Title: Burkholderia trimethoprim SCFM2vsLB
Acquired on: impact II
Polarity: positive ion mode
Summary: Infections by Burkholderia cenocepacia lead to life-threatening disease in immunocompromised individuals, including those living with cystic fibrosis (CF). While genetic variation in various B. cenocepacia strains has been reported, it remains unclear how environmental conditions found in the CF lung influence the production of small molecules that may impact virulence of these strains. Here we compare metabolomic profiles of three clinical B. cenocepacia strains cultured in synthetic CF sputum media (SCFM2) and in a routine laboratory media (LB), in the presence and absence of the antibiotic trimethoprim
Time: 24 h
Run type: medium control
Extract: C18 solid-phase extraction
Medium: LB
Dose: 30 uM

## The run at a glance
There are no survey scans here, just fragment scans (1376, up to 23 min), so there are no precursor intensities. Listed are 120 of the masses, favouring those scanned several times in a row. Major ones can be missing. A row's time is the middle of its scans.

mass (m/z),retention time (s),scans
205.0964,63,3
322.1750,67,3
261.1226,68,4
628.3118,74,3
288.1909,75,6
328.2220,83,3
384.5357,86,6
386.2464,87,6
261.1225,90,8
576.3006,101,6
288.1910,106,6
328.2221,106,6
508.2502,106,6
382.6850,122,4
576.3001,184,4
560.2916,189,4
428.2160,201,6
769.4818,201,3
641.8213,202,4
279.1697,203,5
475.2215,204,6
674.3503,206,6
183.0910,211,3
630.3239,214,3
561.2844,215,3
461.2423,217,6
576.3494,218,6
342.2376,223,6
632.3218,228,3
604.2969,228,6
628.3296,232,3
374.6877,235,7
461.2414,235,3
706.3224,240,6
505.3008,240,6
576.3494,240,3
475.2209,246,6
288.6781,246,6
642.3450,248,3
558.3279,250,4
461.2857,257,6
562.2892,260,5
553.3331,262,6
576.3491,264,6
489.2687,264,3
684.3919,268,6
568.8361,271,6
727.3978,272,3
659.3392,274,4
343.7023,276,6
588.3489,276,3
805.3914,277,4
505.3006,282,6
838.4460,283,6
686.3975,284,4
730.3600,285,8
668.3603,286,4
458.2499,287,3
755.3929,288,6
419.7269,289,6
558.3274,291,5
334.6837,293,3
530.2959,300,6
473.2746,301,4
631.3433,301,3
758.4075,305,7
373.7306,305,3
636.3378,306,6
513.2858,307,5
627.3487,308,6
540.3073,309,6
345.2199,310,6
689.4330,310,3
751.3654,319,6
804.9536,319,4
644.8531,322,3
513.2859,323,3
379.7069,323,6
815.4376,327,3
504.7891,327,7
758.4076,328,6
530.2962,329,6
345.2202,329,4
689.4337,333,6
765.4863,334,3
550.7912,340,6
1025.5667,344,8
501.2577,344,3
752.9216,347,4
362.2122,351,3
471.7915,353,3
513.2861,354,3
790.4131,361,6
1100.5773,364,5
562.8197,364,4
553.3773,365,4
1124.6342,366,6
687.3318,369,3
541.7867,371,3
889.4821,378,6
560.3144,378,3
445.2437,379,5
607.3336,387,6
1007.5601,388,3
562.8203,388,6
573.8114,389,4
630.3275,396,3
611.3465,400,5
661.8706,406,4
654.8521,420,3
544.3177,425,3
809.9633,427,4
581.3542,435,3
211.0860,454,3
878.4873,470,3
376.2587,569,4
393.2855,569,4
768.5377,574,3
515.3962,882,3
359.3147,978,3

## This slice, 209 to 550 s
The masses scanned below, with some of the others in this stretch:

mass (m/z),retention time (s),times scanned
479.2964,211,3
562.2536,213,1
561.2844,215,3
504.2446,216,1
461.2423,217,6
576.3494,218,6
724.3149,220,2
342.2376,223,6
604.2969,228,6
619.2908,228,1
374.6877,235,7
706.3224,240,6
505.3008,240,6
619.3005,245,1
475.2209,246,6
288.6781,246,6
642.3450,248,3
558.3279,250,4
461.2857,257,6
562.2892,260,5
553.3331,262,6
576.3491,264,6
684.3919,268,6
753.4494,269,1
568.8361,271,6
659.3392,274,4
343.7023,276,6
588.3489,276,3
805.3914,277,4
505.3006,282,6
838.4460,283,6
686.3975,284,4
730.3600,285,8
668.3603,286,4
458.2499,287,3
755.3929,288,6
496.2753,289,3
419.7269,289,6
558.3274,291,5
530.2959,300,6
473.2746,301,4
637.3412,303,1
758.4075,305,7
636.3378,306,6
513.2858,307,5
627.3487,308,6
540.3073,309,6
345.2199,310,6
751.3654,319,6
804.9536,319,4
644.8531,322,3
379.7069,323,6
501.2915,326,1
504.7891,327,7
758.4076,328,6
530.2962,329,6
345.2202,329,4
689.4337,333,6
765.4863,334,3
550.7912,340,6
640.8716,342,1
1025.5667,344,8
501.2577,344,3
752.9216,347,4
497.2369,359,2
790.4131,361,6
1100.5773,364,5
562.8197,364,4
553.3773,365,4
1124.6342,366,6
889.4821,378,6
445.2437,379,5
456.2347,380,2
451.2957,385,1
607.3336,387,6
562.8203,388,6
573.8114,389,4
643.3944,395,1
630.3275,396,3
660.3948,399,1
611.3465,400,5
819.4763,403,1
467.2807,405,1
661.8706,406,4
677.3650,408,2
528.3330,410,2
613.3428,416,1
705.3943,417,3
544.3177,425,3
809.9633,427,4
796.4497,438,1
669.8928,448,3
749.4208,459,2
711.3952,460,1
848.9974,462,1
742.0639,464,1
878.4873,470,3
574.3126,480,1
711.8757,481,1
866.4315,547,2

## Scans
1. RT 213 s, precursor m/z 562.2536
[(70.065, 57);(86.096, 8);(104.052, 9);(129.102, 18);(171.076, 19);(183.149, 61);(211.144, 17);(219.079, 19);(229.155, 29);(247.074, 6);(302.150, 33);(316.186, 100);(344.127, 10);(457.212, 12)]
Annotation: Likely formula C23H39N5O9S ([M+H]+, ion C23H40N5O9S+). Class: Polypeptides.
Annotated peaks: 70.065 C4H8N+ | 86.096 C5H12N+ | 104.052 C4H10NS+ | 129.102 C6H13N2O+ | 171.076 C7H11N2O3+ | 183.149 C10H19N2O+ | 211.144 C11H19N2O2+ | 229.155 C11H21N2O3+ | 302.150 C16H20N3O3+ | 316.186 C14H26N3O5+ | 344.127 C14H22N3O5S+

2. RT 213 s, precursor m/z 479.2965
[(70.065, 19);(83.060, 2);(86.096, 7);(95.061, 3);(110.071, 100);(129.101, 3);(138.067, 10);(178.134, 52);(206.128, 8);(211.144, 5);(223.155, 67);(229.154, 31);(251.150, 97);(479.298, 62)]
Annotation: Ion formula C23H39N6O5+; adduct and structure open. Class: Polypeptides.
Annotated peaks: 70.065 C4H8N+ | 86.096 C5H12N+ | 110.071 C5H8N3+ | 138.067 C6H8N3O+ | 178.134 C10H16N3+ | 206.128 C11H16N3O+ | 211.144 C11H19N2O2+ | 223.155 C11H19N4O+ | 229.154 C11H21N2O3+ | 251.150 C12H19N4O2+ | 479.298 C23H39N6O5+ precursor

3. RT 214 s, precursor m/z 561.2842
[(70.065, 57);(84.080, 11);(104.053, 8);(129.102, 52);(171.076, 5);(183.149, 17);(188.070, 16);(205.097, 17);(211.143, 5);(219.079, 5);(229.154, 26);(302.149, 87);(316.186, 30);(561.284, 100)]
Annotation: Likely formula C27H40N6O5S ([M+H]+, ion C27H41N6O5S+).
Ranked candidates for C27H40N6O5S [M+H]+: CSCCC(N)C(=O)NC(CCCCN)C(=O)N1CCCC1C(=O)NC(Cc1c[nH]c2ccccc12)C(=O)O (in silico) 20% | not listed 80%
Annotated peaks: 70.065 C4H8N+ | 84.080 C5H10N+ | 104.053 C4H10NS+ | 129.102 C6H13N2O+ | 171.076 C7H11N2O3+ | 183.149 C10H19N2O+ | 188.070 C11H10NO2+ | 205.097 C11H13N2O2+ | 211.143 C11H19N2O2+ | 229.154 C11H21N2O3+ | 316.186 C14H26N3O5+ | 561.284 C27H41N6O5S+ precursor

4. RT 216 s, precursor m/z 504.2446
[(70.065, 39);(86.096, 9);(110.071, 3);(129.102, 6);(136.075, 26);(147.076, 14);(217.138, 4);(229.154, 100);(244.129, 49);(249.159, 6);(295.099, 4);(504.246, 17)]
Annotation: Likely formula C24H33N5O7 ([M+H]+, ion C24H34N5O7+). Class: Polypeptides.
Ranked candidates for C24H33N5O7 [M+H]+: NC(=O)CCC(NC(=O)C1CCCN1C(=O)C(Cc1ccc(O)cc1)NC(=O)C1CCCN1)C(=O)O (in silico) 16% | NC(=O)CCC(NC(=O)C1CCCN1C(=O)C1CCCN1C(=O)C(N)Cc1ccc(O)cc1)C(=O)O (in silico) 4% | not listed 80%
Annotated peaks: 70.065 C4H8N+ | 86.096 C5H12N+ | 129.102 C6H13N2O+ | 136.075 C8H10NO+ | 147.076 C5H11N2O3+ | 229.154 C11H21N2O3+ | 244.129 C10H18N3O4+ | 249.159 C14H21N2O2+ | 504.246 C24H34N5O7+ precursor

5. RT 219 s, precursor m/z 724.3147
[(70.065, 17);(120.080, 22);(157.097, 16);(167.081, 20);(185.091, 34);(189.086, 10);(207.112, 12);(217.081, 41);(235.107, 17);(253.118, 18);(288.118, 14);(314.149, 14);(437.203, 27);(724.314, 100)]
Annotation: Likely formula C31H45N7O13 ([M+H]+, ion C31H46N7O13+).
Annotated peaks: 70.065 C4H8N+ | 120.080 C8H10N+ | 157.097 C7H13N2O2+ | 167.081 C8H11N2O2+ | 185.091 C8H13N2O3+ | 189.086 C7H13N2O4+ | 207.112 C11H15N2O2+ | 217.081 C8H13N2O5+ | 235.107 C12H15N2O3+ | 253.118 C12H17N2O4+ | 288.118 C11H18N3O6+ | 314.149 C17H20N3O3+ | 437.203 C20H29N4O7+ | 724.314 C31H46N7O13+ precursor

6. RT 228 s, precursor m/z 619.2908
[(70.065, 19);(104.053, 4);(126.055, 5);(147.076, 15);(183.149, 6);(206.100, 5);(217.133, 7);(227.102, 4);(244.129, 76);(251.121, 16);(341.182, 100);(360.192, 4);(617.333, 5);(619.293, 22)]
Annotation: Likely formula C29H42N6O7S ([M+H]+, ion C29H43N6O7S+). Class: Polypeptides.
Ranked candidates for C29H42N6O7S [M+H]+: CSCCC(N)C(=O)NC(Cc1ccccc1)C(=O)N1CCCC1C(=O)N1CCCC1C(=O)NC(CCC(N)=O)C(=O)O (in silico) 23% | not listed 77%
Annotated peaks: 70.065 C4H8N+ | 104.053 C4H10NS+ | 126.055 C6H8NO2+ | 147.076 C5H11N2O3+ | 183.149 C10H19N2O+ | 217.133 C13H17N2O+ | 227.102 C10H15N2O4+ | 244.129 C10H18N3O4+ | 251.121 C13H19N2OS+ | 619.293 C29H43N6O7S+ precursor

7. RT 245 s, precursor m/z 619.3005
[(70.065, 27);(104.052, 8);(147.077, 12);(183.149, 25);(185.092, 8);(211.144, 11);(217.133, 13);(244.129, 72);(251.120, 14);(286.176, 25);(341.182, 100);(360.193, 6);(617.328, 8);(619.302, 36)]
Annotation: Fragments with one fitting formula: 147.077 C5H11N2O3+, 70.065 C4H8N+. Commonly read as 70.065 (proline immonium), though other structures fit. Formula: undetermined. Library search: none.

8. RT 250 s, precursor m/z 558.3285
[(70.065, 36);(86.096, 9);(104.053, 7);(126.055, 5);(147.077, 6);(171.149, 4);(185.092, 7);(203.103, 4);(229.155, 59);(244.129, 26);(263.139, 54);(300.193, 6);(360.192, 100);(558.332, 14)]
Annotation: [M+H]+ of C29H43N5O6; a weak lead is CC(C)C(N)C(=O)NC(C(=O)N1CCCC1C(=O)N1CCCC1C(=O)NC(Cc1ccccc1)C(=O)O)C(C)C or something close to it. Class: Polypeptides.
Annotated peaks: 70.065 C4H8N+ | 86.096 C5H12N+ | 126.055 C6H8NO2+ | 147.077 C5H11N2O3+ | 171.149 C9H19N2O+ | 185.092 C8H13N2O3+ | 203.103 C8H15N2O4+ | 229.155 C11H21N2O3+ | 244.129 C10H18N3O4+ | 360.192 C21H28O5+• | 558.332 C29H44N5O6+ precursor

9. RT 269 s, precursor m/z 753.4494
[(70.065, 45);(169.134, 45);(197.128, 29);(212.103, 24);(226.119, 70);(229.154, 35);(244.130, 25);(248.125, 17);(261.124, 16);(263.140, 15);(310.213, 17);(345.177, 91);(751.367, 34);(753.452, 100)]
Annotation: Best ion formula, uncertain: C35H61N8O10+.
Annotated peaks: 70.065 C4H8N+ | 169.134 C9H17N2O+ | 197.128 C10H17N2O2+ | 212.103 C9H14N3O3+ | 226.119 C12H18O4+• | 229.154 C11H21N2O3+ | 244.130 C11H14N7+ | 248.125 C10H14N7O+ | 261.124 C14H17N2O3+ | 310.213 C18H30O4+• | 753.452 C35H61N8O10+ precursor

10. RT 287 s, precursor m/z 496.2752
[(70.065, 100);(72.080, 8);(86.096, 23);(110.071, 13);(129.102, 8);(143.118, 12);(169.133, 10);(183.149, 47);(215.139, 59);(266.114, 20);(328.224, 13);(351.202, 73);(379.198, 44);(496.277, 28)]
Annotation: Likely formula C23H37N5O7 ([M+H]+, ion C23H38N5O7+). Class: Polypeptides.
Ranked candidates for C23H37N5O7 [M+H]+: CCC(C)C(NC(=O)C1CCCN1C(=O)CNC(=O)C1CCC(=O)N1)C(=O)NC(C(=O)O)C(C)C (in silico) 8% | CC(C)CC(NC(=O)C1CCCN1C(=O)CNC(=O)C1CCC(=O)N1)C(=O)NC(C(=O)O)C(C)C (in silico) 6% | not listed 86%
Annotated peaks: 70.065 C4H8N+ | 72.080 C4H10N+ | 86.096 C5H12N+ | 110.071 C5H8N3+ | 129.102 C6H13N2O+ | 143.118 C7H15N2O+ | 169.133 C9H17N2O+ | 183.149 C10H19N2O+ | 215.139 C10H19N2O3+ | 266.114 C12H16N3O4+ | 351.202 C17H27N4O4+ | 379.198 C18H27N4O5+ | 496.277 C23H38N5O7+ precursor

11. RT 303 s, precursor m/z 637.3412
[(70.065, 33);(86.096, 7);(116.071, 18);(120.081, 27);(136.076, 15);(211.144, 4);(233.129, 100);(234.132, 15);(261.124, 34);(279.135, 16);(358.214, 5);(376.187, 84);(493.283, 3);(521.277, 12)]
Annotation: Fragments with one fitting formula: 136.076 C8H10NO+, 120.081 C8H10N+, 116.071 C5H10NO2+, 86.096 C5H12N+, 70.065 C4H8N+. Commonly read as 136.076 (tyrosine immonium), 120.081 (phenylalanine immonium), 70.065 (proline immonium), though other structures fit. Formula: undetermined. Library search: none.

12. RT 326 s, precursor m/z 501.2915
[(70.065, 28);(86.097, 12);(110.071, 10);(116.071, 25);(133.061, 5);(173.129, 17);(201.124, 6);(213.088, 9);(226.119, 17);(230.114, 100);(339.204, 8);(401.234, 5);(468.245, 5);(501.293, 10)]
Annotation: Fragments with one fitting formula: 116.071 C5H10NO2+, 110.071 C5H8N3+, 86.097 C5H12N+, 70.065 C4H8N+. Commonly read as 70.065 (proline immonium), though other structures fit. Formula: undetermined. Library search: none.

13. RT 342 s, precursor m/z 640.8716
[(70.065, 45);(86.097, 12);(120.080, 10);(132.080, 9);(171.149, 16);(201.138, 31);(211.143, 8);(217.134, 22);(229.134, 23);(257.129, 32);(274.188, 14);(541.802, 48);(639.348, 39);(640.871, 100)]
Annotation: Fragments with one fitting formula: 171.149 C9H19N2O+, 132.080 C9H10N+, 70.065 C4H8N+. Commonly read as 70.065 (proline immonium), though other structures fit. Formula: undetermined. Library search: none.

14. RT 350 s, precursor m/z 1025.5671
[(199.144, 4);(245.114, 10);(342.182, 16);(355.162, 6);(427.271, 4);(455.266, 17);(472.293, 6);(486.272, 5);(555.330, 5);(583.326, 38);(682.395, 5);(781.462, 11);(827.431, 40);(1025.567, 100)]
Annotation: Formula: undetermined. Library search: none.

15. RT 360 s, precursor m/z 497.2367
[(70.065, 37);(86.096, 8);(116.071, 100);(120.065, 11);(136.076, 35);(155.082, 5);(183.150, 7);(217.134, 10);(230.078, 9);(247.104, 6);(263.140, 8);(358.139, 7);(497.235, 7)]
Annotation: Fragments with one fitting formula: 136.076 C8H10NO+, 120.065 C4H10NO3+, 116.071 C5H10NO2+, 86.096 C5H12N+, 70.065 C4H8N+. Commonly read as 136.076 (tyrosine immonium), 70.065 (proline immonium), though other structures fit. Formula: undetermined. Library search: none.

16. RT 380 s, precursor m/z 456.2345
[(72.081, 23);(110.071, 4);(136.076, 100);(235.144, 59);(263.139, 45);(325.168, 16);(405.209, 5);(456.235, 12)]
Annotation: Fragments with one fitting formula: 136.076 C8H10NO+, 72.081 C4H10N+. Commonly read as 136.076 (tyrosine immonium), though other structures fit. Formula: undetermined. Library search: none.

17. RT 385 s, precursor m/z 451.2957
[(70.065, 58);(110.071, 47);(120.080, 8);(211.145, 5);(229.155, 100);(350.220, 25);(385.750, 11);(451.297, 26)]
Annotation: Fragments with one fitting formula: 120.080 C8H10N+, 110.071 C5H8N3+, 70.065 C4H8N+. Commonly read as 110.071 (histidine immonium), 70.065 (proline immonium), though other structures fit. Formula: undetermined. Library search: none.

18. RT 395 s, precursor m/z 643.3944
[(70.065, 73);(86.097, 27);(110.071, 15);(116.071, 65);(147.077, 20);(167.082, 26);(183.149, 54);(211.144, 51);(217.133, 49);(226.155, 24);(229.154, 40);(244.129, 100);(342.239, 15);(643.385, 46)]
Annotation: Fragments with one fitting formula: 116.071 C5H10NO2+, 110.071 C5H8N3+, 86.097 C5H12N+, 70.065 C4H8N+. Commonly read as 86.097 (leucine or isoleucine immonium), 70.065 (proline immonium), though other structures fit. Formula: undetermined. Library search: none.

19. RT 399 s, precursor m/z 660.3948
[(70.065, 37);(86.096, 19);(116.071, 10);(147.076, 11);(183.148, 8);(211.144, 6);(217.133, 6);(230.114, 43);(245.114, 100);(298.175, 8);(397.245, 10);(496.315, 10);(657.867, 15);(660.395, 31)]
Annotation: Fragments with one fitting formula: 147.076 C5H11N2O3+, 116.071 C5H10NO2+, 86.096 C5H12N+, 70.065 C4H8N+. Commonly read as 86.096 (leucine or isoleucine immonium), 70.065 (proline immonium), though other structures fit. Formula: undetermined. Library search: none.

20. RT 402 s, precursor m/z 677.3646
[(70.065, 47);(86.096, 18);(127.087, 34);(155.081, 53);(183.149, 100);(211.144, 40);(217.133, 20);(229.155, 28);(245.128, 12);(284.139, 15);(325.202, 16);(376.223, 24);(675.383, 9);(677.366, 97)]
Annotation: Likely formula C36H48N6O7 ([M+H]+, ion C36H49N6O7+). Class: Polypeptides.
Ranked candidates for C36H48N6O7 [M+H]+: CC(C)CC(NC(=O)C1CCCN1C(=O)C(Cc1ccccc1)NC(=O)C1CCCN1C(=O)CN)C(=O)NC(Cc1ccccc1)C(=O)O (in silico) 11% | CCC(C)C(NC(=O)C1CCCN1C(=O)C(Cc1ccccc1)NC(=O)C1CCCN1C(=O)CN)C(=O)NC(Cc1ccccc1)C(=O)O (in silico) 5% | not listed 84%
Annotated peaks: 70.065 C4H8N+ | 86.096 C5H12N+ | 127.087 C6H11N2O+ | 155.081 C7H11N2O2+ | 183.149 C10H19N2O+ | 211.144 C11H19N2O2+ | 217.133 C13H17N2O+ | 229.155 C11H21N2O3+ | 245.128 C14H17N2O2+ | 284.139 C16H18N3O2+ | 325.202 C19H25N4O+ | 376.223 C20H30N3O4+ | 677.366 C36H49N6O7+ precursor

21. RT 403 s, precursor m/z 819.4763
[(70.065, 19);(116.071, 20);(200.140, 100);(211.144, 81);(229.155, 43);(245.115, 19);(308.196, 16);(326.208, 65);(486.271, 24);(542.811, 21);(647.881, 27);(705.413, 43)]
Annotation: Fragments with one fitting formula: 116.071 C5H10NO2+, 70.065 C4H8N+. Commonly read as 70.065 (proline immonium), though other structures fit. Formula: undetermined. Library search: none.

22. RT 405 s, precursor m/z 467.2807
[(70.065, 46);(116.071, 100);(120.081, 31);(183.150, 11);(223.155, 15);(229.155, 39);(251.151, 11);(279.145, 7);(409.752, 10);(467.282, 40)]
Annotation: Fragments with one fitting formula: 120.081 C8H10N+, 116.071 C5H10NO2+, 70.065 C4H8N+. Commonly read as 120.081 (phenylalanine immonium), 70.065 (proline immonium), though other structures fit. Formula: undetermined. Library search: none.

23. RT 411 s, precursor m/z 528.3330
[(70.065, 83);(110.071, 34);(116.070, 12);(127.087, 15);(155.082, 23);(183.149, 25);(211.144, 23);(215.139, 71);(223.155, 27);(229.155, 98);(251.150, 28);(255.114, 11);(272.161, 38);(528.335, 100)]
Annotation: Fragments with one fitting formula: 127.087 C6H11N2O+, 116.070 C5H10NO2+, 110.071 C5H8N3+, 70.065 C4H8N+. Commonly read as 110.071 (histidine immonium), 70.065 (proline immonium), though other structures fit. Formula: undetermined. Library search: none.

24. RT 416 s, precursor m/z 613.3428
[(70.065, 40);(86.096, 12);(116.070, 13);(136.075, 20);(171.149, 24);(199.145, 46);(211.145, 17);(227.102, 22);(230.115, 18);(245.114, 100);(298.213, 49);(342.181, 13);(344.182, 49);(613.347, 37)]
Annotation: Fragments with one fitting formula: 171.149 C9H19N2O+, 136.075 C8H10NO+, 116.070 C5H10NO2+, 86.096 C5H12N+, 70.065 C4H8N+. Commonly read as 136.075 (tyrosine immonium), 70.065 (proline immonium), though other structures fit. Formula: undetermined. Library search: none.

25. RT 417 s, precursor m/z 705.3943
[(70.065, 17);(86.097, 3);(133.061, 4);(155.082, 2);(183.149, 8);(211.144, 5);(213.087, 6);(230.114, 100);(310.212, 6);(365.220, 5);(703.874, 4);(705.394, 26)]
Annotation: Fragments with one fitting formula: 70.065 C4H8N+. Commonly read as 70.065 (proline immonium), though other structures fit. Candidate ion formulas, none certain: C37H57N2O11+, score 0.17. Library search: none.

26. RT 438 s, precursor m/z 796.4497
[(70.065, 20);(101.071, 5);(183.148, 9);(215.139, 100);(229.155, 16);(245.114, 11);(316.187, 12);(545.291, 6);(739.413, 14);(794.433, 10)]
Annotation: Fragments with one fitting formula: 101.071 C4H9N2O+, 70.065 C4H8N+. Commonly read as 70.065 (proline immonium), though other structures fit. Formula: undetermined. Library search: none.

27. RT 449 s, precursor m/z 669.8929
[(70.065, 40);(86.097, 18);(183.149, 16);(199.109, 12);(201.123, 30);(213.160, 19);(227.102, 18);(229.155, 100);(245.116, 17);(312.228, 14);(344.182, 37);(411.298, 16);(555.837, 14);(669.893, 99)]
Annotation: Fragments with one fitting formula: 86.097 C5H12N+, 70.065 C4H8N+. Commonly read as 86.097 (leucine or isoleucine immonium), 70.065 (proline immonium), though other structures fit. Formula: undetermined. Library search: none.

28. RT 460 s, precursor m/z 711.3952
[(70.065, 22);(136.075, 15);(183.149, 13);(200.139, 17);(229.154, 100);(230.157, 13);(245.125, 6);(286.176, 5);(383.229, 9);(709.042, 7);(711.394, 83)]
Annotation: Fragments with one fitting formula: 136.075 C8H10NO+, 70.065 C4H8N+. Commonly read as 70.065 (proline immonium), though other structures fit. Formula: undetermined. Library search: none.

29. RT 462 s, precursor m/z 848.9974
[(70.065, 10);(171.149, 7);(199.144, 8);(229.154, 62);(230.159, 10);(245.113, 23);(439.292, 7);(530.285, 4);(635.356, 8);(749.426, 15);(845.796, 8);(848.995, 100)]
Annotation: Fragments with one fitting formula: 171.149 C9H19N2O+, 70.065 C4H8N+. Commonly read as 70.065 (proline immonium), though other structures fit. Formula: undetermined. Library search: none.

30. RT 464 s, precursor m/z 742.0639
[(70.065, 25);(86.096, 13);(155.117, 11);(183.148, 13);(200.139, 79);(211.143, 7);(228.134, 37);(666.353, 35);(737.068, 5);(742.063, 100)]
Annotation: Fragments with one fitting formula: 155.117 C8H15N2O+, 86.096 C5H12N+, 70.065 C4H8N+. Commonly read as 86.096 (leucine or isoleucine immonium), 70.065 (proline immonium), though other structures fit. Formula: undetermined. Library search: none.

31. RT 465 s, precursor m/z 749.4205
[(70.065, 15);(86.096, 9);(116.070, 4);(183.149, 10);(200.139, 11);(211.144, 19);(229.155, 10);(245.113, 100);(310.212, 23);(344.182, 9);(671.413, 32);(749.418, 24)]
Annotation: Fragments with one fitting formula: 86.096 C5H12N+, 70.065 C4H8N+. Formula: undetermined. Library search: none.

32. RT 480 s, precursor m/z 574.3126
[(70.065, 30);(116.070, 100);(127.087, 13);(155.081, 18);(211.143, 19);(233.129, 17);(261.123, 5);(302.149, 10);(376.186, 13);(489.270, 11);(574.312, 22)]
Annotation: Fragments with one fitting formula: 155.081 C7H11N2O2+, 116.070 C5H10NO2+, 70.065 C4H8N+. Commonly read as 70.065 (proline immonium), though other structures fit. Formula: undetermined. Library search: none.

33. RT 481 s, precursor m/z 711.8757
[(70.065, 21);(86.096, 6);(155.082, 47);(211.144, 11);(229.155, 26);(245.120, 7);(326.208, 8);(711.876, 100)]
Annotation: Fragments with one fitting formula: 155.082 C7H11N2O2+, 86.096 C5H12N+, 70.065 C4H8N+. Commonly read as 70.065 (proline immonium), though other structures fit. Formula: undetermined. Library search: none.

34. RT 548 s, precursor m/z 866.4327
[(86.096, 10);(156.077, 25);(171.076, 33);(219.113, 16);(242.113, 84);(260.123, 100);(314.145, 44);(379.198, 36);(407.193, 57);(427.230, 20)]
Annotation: Fragments with one fitting formula: 171.076 C7H11N2O3+, 156.077 C6H10N3O2+, 86.096 C5H12N+. Formula: undetermined. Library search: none.

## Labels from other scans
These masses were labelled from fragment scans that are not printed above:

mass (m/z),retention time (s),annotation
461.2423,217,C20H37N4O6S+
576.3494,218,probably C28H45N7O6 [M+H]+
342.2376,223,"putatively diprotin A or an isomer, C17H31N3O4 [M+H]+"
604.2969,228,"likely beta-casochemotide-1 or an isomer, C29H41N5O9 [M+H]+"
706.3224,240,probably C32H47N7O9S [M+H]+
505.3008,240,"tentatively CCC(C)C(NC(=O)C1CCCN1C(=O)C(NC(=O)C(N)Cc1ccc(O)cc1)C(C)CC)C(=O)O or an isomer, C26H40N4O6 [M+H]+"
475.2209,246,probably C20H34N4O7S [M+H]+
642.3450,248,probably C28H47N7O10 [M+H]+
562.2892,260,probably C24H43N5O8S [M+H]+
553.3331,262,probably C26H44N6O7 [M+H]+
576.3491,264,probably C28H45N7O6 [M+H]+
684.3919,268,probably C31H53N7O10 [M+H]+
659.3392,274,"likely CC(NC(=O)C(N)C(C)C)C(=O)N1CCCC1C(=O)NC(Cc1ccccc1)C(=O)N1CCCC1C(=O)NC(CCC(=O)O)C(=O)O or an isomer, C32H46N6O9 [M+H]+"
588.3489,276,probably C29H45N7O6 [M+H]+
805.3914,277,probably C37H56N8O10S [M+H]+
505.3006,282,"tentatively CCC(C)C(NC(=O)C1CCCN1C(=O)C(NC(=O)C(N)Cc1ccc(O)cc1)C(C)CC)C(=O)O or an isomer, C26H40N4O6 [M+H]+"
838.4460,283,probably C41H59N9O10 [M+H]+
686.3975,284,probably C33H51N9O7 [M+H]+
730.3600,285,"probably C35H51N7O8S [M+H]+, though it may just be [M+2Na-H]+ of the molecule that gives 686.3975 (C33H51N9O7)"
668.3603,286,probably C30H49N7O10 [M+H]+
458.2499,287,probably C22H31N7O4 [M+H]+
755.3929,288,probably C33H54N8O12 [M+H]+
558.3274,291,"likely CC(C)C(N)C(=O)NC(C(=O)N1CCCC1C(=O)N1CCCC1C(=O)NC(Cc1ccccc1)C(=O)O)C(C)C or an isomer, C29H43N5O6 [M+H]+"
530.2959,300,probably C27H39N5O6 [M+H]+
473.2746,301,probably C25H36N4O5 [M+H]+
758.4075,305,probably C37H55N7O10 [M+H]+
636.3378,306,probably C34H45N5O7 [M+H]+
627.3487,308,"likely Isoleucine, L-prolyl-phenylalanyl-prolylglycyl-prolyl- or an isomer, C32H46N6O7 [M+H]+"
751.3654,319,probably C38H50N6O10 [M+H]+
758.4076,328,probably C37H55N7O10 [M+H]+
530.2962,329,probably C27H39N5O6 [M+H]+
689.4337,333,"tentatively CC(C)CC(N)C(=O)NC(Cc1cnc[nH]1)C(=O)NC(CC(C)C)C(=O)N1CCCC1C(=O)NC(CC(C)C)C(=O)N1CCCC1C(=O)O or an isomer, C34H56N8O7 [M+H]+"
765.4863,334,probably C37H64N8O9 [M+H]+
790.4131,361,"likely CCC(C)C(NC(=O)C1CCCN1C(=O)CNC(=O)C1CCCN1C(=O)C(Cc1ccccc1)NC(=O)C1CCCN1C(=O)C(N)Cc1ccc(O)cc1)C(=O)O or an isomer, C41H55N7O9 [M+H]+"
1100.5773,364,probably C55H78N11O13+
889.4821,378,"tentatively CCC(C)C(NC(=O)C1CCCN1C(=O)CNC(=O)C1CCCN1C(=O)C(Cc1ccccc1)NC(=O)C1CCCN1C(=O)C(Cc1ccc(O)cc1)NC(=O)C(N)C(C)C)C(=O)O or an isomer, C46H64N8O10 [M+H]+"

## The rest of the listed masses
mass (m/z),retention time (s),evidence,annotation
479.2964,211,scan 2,C23H39N6O5+
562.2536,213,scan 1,probably C23H39N5O9S [M+H]+
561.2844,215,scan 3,probably C27H40N6O5S [M+H]+
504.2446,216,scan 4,probably C24H33N5O7 [M+H]+
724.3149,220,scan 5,probably C31H45N7O13 [M+H]+
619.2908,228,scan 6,probably C29H42N6O7S [M+H]+
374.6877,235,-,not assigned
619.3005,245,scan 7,not assigned
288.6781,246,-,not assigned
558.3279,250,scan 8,"tentatively CC(C)C(N)C(=O)NC(C(=O)N1CCCC1C(=O)N1CCCC1C(=O)NC(Cc1ccccc1)C(=O)O)C(C)C or an isomer, C29H43N5O6 [M+H]+"
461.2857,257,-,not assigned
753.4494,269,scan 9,tentatively C35H61N8O10+
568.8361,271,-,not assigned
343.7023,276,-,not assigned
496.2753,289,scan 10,probably C23H37N5O7 [M+H]+
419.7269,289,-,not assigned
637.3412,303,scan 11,not assigned
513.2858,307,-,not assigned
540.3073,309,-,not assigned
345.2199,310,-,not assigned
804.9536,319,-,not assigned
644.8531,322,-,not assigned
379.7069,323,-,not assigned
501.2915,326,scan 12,not assigned
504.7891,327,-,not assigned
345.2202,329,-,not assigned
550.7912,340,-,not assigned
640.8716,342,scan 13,not assigned
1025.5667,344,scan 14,not assigned
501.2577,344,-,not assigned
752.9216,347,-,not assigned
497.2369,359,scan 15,not assigned
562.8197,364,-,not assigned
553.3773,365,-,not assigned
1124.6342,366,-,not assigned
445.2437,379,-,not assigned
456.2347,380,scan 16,not assigned
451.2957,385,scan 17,not assigned
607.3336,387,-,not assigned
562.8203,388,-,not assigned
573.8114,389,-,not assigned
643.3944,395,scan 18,not assigned
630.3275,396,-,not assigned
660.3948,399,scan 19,not assigned
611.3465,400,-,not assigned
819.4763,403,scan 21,not assigned
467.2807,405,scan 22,not assigned
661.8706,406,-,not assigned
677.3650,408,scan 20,probably C36H48N6O7 [M+H]+
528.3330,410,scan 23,not assigned
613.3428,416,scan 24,not assigned
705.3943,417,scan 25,not assigned
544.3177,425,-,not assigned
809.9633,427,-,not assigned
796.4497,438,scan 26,not assigned
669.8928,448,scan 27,not assigned
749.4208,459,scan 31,not assigned
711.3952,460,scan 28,not assigned
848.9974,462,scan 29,not assigned
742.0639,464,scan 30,not assigned
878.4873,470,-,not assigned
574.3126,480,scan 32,not assigned
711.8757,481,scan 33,not assigned
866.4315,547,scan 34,not assigned